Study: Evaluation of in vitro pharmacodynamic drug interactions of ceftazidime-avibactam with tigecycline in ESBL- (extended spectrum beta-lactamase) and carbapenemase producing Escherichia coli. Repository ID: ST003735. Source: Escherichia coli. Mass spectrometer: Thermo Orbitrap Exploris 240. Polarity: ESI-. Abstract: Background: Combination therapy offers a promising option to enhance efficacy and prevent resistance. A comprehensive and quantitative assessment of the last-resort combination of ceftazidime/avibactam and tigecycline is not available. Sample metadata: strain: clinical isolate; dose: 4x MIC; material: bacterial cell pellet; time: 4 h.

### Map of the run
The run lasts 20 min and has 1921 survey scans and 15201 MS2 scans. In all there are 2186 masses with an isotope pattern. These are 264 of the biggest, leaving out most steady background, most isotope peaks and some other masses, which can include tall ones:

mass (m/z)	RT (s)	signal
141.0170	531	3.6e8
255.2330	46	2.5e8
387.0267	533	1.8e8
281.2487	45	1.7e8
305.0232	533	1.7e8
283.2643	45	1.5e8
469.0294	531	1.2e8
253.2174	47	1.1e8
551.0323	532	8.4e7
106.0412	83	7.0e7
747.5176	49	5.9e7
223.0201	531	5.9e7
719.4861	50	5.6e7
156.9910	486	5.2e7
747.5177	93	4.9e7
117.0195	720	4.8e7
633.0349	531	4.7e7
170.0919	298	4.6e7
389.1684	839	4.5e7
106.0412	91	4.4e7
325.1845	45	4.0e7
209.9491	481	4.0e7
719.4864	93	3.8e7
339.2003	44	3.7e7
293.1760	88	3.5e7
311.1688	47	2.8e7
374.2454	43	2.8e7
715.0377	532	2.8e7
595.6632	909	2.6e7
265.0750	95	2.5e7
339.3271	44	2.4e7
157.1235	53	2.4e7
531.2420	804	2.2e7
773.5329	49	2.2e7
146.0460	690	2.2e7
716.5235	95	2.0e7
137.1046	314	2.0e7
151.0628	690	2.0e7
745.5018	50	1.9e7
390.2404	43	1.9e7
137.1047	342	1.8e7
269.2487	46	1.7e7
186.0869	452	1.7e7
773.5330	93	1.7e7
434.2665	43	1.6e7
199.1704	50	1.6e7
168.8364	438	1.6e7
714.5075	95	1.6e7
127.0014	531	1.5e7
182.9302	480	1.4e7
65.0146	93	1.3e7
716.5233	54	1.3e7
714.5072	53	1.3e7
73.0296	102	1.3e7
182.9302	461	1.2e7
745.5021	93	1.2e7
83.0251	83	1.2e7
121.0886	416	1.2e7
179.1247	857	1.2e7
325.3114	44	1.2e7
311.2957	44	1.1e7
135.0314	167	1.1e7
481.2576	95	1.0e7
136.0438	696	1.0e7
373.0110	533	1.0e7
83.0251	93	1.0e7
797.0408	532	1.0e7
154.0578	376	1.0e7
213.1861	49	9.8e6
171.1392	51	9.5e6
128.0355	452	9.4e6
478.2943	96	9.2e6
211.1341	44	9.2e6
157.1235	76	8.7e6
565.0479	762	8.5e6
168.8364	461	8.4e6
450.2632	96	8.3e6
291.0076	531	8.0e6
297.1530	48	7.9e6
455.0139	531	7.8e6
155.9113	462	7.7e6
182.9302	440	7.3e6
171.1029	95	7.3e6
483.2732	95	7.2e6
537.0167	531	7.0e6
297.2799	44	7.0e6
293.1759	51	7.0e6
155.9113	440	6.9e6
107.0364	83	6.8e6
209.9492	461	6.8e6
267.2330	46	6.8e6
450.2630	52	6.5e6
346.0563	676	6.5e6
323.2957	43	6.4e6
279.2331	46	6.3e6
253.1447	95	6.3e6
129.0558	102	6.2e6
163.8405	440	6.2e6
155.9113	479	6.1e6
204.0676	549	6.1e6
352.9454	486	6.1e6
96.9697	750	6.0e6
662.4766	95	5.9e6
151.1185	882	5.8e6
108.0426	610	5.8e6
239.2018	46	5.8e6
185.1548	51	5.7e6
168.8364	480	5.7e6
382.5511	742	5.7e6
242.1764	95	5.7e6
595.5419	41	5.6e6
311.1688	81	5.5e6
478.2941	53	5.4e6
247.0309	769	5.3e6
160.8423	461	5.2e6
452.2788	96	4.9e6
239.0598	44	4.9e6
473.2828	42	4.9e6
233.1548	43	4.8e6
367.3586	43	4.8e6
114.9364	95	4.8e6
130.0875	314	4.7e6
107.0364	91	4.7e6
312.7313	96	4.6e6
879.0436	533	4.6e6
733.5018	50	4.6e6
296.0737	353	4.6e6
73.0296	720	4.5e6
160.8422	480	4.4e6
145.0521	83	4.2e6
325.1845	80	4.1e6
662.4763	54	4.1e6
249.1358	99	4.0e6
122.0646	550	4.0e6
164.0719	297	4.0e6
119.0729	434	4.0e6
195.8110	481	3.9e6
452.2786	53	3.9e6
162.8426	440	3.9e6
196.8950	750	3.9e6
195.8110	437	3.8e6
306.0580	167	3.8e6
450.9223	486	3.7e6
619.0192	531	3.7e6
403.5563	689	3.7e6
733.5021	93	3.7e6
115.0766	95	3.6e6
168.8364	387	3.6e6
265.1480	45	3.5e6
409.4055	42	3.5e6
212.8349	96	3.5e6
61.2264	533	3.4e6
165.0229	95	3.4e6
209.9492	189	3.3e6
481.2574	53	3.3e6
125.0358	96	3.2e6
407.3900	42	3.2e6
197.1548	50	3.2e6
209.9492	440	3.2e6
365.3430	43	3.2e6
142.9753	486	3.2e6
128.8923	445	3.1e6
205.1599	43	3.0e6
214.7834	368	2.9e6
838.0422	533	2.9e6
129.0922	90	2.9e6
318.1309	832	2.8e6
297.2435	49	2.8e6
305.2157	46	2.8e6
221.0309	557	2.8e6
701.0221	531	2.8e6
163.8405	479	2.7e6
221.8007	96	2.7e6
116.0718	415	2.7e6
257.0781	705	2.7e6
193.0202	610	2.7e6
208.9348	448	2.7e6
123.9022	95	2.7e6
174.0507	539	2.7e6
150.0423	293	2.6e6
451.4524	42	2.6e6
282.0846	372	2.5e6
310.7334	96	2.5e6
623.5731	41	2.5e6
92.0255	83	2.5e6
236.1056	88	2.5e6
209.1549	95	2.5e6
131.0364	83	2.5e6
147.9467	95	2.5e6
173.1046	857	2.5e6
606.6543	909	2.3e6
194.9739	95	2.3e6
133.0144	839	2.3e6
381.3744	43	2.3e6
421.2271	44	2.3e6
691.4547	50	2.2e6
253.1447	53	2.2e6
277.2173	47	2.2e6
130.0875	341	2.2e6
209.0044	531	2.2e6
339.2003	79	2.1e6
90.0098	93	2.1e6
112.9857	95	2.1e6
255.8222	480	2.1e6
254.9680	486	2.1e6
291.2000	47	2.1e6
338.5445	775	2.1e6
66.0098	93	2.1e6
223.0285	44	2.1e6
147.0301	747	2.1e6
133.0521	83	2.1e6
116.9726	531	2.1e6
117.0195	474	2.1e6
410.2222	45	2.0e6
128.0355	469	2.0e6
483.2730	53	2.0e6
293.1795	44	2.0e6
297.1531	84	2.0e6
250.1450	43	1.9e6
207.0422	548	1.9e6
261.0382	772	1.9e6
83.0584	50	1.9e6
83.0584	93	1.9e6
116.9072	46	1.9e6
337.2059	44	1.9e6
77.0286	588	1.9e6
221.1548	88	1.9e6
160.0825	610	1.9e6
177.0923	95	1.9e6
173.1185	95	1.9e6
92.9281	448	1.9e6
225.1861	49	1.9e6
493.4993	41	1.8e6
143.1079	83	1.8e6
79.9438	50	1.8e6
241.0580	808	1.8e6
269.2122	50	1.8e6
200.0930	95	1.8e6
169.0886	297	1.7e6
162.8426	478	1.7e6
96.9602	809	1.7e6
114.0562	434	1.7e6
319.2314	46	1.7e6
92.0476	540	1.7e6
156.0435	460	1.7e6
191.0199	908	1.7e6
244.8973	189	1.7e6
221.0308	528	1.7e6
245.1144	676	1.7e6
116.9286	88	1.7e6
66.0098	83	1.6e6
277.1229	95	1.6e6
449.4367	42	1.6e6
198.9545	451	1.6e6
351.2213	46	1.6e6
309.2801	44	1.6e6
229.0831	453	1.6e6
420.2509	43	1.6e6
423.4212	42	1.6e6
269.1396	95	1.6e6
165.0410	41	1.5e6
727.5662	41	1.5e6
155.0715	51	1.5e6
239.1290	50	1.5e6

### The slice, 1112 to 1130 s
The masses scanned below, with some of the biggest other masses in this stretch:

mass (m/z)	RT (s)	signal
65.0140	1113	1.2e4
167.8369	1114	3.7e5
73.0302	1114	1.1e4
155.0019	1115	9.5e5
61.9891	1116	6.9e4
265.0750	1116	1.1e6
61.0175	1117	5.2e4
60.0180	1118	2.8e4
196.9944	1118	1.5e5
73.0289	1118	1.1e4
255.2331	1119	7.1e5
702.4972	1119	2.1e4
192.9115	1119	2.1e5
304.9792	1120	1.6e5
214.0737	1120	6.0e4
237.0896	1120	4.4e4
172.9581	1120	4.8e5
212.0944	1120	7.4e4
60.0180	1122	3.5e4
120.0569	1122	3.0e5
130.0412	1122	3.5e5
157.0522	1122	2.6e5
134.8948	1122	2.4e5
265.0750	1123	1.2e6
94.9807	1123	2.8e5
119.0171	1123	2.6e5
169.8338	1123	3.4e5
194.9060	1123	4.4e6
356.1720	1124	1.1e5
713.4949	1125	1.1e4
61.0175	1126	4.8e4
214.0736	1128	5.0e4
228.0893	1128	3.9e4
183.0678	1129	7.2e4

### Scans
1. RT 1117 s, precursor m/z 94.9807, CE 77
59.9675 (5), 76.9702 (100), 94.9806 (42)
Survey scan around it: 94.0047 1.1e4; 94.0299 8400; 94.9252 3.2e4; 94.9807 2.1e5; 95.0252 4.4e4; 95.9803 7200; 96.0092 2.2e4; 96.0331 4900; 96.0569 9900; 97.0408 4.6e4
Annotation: Likely formula CH4O3S ([M-H]-, ion CH3O3S-). This scan alone may not settle the call. Estimated probability 0.71.
Fragment ions:
- 76.9702 = CHO2S-
- 94.9806 = CH3O3S- precursor
Chance of each structure for CH4O3S [M-H]-:
- Methanesulfonic acid, CS(=O)(=O)O (0.29)
- C=S(=O)(O)O (0.05)
- hydroxymethanesulfinic acid, O=S(O)CO (0.03)
- other (0.63)

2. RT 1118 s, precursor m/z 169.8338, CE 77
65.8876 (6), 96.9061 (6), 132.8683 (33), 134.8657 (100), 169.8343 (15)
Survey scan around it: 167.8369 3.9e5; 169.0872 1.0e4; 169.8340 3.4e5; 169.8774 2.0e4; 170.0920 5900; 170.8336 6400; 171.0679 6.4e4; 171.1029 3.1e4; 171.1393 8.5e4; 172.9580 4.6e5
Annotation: Reads as inorganic or metal-containing ion. Estimated probability 0.65.

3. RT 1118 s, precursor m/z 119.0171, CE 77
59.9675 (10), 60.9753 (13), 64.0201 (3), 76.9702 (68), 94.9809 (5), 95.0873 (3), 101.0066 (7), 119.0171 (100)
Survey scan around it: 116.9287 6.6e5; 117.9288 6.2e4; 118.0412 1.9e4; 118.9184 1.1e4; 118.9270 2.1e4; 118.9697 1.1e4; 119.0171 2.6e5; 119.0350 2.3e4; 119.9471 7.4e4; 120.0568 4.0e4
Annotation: Best ion formula, uncertain: C4H7O2S-. Estimated probability 0.51.
Fragment ions:
- 60.9753 = CHOS-
- 76.9702 = CHO2S-
- 101.0066 = C4H5OS-
- 119.0171 = C4H7O2S- precursor

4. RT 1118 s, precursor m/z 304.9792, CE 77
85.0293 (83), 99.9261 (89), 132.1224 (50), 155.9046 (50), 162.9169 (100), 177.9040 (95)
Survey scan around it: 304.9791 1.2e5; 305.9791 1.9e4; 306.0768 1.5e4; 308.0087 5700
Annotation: Reads as inorganic or metal-containing ion. Estimated probability 0.80.

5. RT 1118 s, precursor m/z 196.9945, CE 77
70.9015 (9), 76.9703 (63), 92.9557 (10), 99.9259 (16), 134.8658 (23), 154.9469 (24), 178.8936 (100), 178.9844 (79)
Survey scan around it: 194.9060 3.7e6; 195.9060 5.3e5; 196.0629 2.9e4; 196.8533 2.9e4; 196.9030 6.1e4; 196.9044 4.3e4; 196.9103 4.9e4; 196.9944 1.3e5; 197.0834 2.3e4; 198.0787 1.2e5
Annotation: Reads as inorganic or metal-containing ion. Estimated probability 0.80. The spectrum may be mixed.

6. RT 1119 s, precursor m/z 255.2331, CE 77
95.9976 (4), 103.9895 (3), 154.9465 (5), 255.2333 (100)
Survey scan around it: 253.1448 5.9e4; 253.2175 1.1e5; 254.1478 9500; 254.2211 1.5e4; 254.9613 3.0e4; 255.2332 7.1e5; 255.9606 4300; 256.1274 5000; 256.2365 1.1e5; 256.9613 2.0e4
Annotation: Composition C16H31O2-; not identified further.

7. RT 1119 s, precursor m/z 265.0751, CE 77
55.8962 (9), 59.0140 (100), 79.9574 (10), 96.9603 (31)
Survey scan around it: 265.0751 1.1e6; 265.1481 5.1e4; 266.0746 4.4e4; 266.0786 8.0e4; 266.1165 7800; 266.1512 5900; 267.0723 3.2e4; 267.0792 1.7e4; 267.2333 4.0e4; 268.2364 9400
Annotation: Composition C10H17O6S-; not identified further. This scan alone may not settle the call. Estimated probability 0.93.
Fragment ions:
- 59.0140 = C2H3O2-
- 96.9603 = HO4S-

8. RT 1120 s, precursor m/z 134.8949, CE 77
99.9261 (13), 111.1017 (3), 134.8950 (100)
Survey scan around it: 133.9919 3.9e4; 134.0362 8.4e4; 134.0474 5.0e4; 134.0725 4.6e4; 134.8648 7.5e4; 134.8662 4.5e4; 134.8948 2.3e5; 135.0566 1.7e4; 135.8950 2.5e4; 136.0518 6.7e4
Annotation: Reads as inorganic or metal-containing ion. This scan alone may not settle the call. Estimated probability 0.78.

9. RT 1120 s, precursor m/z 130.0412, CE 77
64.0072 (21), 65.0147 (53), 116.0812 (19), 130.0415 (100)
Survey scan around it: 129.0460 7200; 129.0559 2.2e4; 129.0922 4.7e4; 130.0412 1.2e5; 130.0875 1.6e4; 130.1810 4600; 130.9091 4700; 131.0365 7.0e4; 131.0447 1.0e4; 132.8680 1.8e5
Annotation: Likely formula C7H5N3 ([M-H]-, ion C7H4N3-). Estimated probability 0.90.
Fragment ions:
- 64.0072 = C3N2-•
- 65.0147 = C3HN2-
- 130.0415 = C7H4N3- precursor

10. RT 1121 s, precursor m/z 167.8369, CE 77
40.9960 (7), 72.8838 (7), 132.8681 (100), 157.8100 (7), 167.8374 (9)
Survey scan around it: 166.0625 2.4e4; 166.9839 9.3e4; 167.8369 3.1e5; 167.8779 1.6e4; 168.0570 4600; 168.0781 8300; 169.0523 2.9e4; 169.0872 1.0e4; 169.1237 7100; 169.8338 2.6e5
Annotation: Reads as inorganic or metal-containing ion. Estimated probability 0.65.

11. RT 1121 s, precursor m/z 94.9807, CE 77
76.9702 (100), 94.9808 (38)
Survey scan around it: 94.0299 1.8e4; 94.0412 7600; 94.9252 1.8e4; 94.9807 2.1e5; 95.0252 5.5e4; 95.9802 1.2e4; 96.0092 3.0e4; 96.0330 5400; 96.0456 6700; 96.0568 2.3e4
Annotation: Composition CH3O3S-; not identified further. This scan alone may not settle the call. Estimated probability 0.98.
Fragment ions:
- 76.9702 = CHO2S-
- 94.9808 = CH3O3S- precursor
Chance of each structure for CH4O3S [M-H]-:
- Methanesulfonic acid, CS(=O)(=O)O (0.22)
- C=S(=O)(O)O (0.05)
- other (0.73)

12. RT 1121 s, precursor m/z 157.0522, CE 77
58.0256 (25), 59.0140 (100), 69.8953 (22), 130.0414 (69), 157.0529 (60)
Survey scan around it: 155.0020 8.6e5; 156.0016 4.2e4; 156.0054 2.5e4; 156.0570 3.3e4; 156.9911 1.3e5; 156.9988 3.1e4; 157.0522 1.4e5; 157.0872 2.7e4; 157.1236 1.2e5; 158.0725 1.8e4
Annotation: Composition C8H5N4-; not identified further. This scan alone may not settle the call. The spectrum may be mixed.

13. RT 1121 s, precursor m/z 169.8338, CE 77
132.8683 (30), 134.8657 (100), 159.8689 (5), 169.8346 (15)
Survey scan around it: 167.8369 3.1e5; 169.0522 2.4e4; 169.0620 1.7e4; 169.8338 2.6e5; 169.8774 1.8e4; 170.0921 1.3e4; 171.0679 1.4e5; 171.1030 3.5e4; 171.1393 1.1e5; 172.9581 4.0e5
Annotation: Reads as inorganic or metal-containing ion. This scan alone may not settle the call. Estimated probability 0.78.

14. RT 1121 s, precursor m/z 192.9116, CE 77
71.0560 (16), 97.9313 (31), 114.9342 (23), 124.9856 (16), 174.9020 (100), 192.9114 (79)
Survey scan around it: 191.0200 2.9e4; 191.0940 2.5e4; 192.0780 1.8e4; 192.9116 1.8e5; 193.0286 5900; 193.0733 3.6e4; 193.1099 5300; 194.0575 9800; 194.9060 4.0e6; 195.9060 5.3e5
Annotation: Reads as inorganic or metal-containing ion. This scan alone may not settle the call. Estimated probability 0.78.

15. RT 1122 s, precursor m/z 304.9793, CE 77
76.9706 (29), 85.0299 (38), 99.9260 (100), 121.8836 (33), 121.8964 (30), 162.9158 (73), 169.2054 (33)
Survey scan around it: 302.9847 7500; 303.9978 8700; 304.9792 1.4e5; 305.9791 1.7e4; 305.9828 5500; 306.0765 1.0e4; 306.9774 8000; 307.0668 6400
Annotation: Reads as inorganic or metal-containing ion. This scan alone may not settle the call. Estimated probability 0.78.

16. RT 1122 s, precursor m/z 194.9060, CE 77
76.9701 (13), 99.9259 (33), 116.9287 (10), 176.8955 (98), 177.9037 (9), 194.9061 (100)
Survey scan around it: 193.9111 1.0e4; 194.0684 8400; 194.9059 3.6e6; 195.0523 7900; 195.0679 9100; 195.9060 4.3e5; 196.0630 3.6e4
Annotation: Reads as inorganic or metal-containing ion. Estimated probability 0.80.

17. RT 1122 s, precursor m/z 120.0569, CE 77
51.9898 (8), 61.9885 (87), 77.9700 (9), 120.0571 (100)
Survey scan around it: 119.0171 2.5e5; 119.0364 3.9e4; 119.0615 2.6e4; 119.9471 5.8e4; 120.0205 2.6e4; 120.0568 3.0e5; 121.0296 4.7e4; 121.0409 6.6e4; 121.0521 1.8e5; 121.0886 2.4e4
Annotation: Composition C6H6N3-; not identified further. This scan alone may not settle the call.

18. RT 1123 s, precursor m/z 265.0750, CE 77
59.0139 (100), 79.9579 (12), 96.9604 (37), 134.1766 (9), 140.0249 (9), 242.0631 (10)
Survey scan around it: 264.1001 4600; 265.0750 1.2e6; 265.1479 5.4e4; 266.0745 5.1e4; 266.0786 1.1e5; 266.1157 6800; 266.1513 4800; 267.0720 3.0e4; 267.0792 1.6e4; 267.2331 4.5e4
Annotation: Composition C10H17O6S-; not identified further. This scan alone may not settle the call. Estimated probability 0.95.
Fragment ions:
- 59.0139 = C2H3O2-
- 96.9604 = HO4S-

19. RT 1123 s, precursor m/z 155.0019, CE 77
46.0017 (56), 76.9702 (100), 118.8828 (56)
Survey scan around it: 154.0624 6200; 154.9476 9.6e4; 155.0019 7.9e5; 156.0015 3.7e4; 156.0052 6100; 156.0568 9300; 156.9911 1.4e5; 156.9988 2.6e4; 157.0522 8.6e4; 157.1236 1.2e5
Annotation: Best ion formula, uncertain: C3H7O5S-. This scan alone may not settle the call.

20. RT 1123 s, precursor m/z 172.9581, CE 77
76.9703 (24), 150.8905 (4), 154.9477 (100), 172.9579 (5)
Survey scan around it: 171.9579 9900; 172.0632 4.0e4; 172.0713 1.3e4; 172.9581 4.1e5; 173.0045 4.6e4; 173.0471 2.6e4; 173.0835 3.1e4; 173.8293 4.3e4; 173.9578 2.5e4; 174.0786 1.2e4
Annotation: Best ion formula, uncertain: C2H5O5S2-. This scan alone may not settle the call. Estimated probability 0.87.
Fragment ions:
- 76.9703 = CHO2S-
- 154.9477 = C2H3O4S2-
- 172.9579 = C2H5O5S2- precursor

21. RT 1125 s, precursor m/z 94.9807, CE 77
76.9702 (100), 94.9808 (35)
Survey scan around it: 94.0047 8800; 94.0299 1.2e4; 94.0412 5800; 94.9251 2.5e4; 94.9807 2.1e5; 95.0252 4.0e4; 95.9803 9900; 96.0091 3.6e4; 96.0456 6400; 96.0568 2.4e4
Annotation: Composition CH3O3S-; not identified further. This scan alone may not settle the call. Estimated probability 0.98.
Fragment ions:
- 76.9702 = CHO2S-
- 94.9808 = CH3O3S- precursor
Chance of each structure for CH4O3S [M-H]-:
- Methanesulfonic acid, CS(=O)(=O)O (0.26)
- C=S(=O)(O)O (0.05)
- hydroxymethanesulfinic acid, O=S(O)CO (0.03)
- other (0.66)

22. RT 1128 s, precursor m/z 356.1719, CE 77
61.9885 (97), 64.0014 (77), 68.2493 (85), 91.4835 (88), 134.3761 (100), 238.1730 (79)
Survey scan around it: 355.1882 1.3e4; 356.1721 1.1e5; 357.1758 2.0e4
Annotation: Best ion formula, uncertain: C17H26NO7-. Some main peaks are unassigned, so the spectrum may be mixed.

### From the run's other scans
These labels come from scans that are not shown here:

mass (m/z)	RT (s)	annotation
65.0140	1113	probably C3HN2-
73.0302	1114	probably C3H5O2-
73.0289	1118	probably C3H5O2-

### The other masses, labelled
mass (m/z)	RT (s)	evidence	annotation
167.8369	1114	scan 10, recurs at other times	probably an inorganic or metal-containing ion (perhaps background, or a peak's tail)
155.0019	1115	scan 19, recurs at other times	tentatively C3H7O5S- (perhaps background, or a peak's tail)
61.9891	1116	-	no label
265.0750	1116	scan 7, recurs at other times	probably C10H17O6S- (perhaps background, or a peak's tail)
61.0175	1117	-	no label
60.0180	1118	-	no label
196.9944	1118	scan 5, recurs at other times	probably an inorganic or metal-containing ion (perhaps background, or a peak's tail)
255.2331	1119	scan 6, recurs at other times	probably C16H31O2- (perhaps background, or a peak's tail)
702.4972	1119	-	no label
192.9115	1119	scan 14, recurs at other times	probably an inorganic or metal-containing ion (perhaps background, or a peak's tail)
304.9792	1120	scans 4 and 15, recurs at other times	probably an inorganic or metal-containing ion (perhaps background, or a peak's tail)
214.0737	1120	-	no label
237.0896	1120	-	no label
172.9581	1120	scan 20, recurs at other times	tentatively C2H5O5S2- (perhaps background, or a peak's tail)
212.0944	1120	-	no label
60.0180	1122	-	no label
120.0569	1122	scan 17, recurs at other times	probably C6H6N3- (perhaps background, or a peak's tail)
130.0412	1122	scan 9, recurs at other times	probably C7H5N3 [M-H]- (perhaps background, or a peak's tail)
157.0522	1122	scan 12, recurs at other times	probably C8H5N4- (the spectrum may be mixed) (perhaps background, or a peak's tail)
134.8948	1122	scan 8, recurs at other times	probably an inorganic or metal-containing ion (perhaps background, or a peak's tail)
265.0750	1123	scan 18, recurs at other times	probably C10H17O6S- (perhaps background, or a peak's tail)
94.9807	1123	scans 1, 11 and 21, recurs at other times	probably CH4O3S [M-H]- (perhaps background, or a peak's tail)
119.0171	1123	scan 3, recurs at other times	tentatively C4H7O2S- (perhaps background, or a peak's tail)
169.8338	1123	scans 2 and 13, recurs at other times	probably an inorganic or metal-containing ion (perhaps background, or a peak's tail)
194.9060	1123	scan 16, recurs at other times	probably an inorganic or metal-containing ion (perhaps background, or a peak's tail)
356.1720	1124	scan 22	tentatively C17H26NO7- (the spectrum may be mixed)
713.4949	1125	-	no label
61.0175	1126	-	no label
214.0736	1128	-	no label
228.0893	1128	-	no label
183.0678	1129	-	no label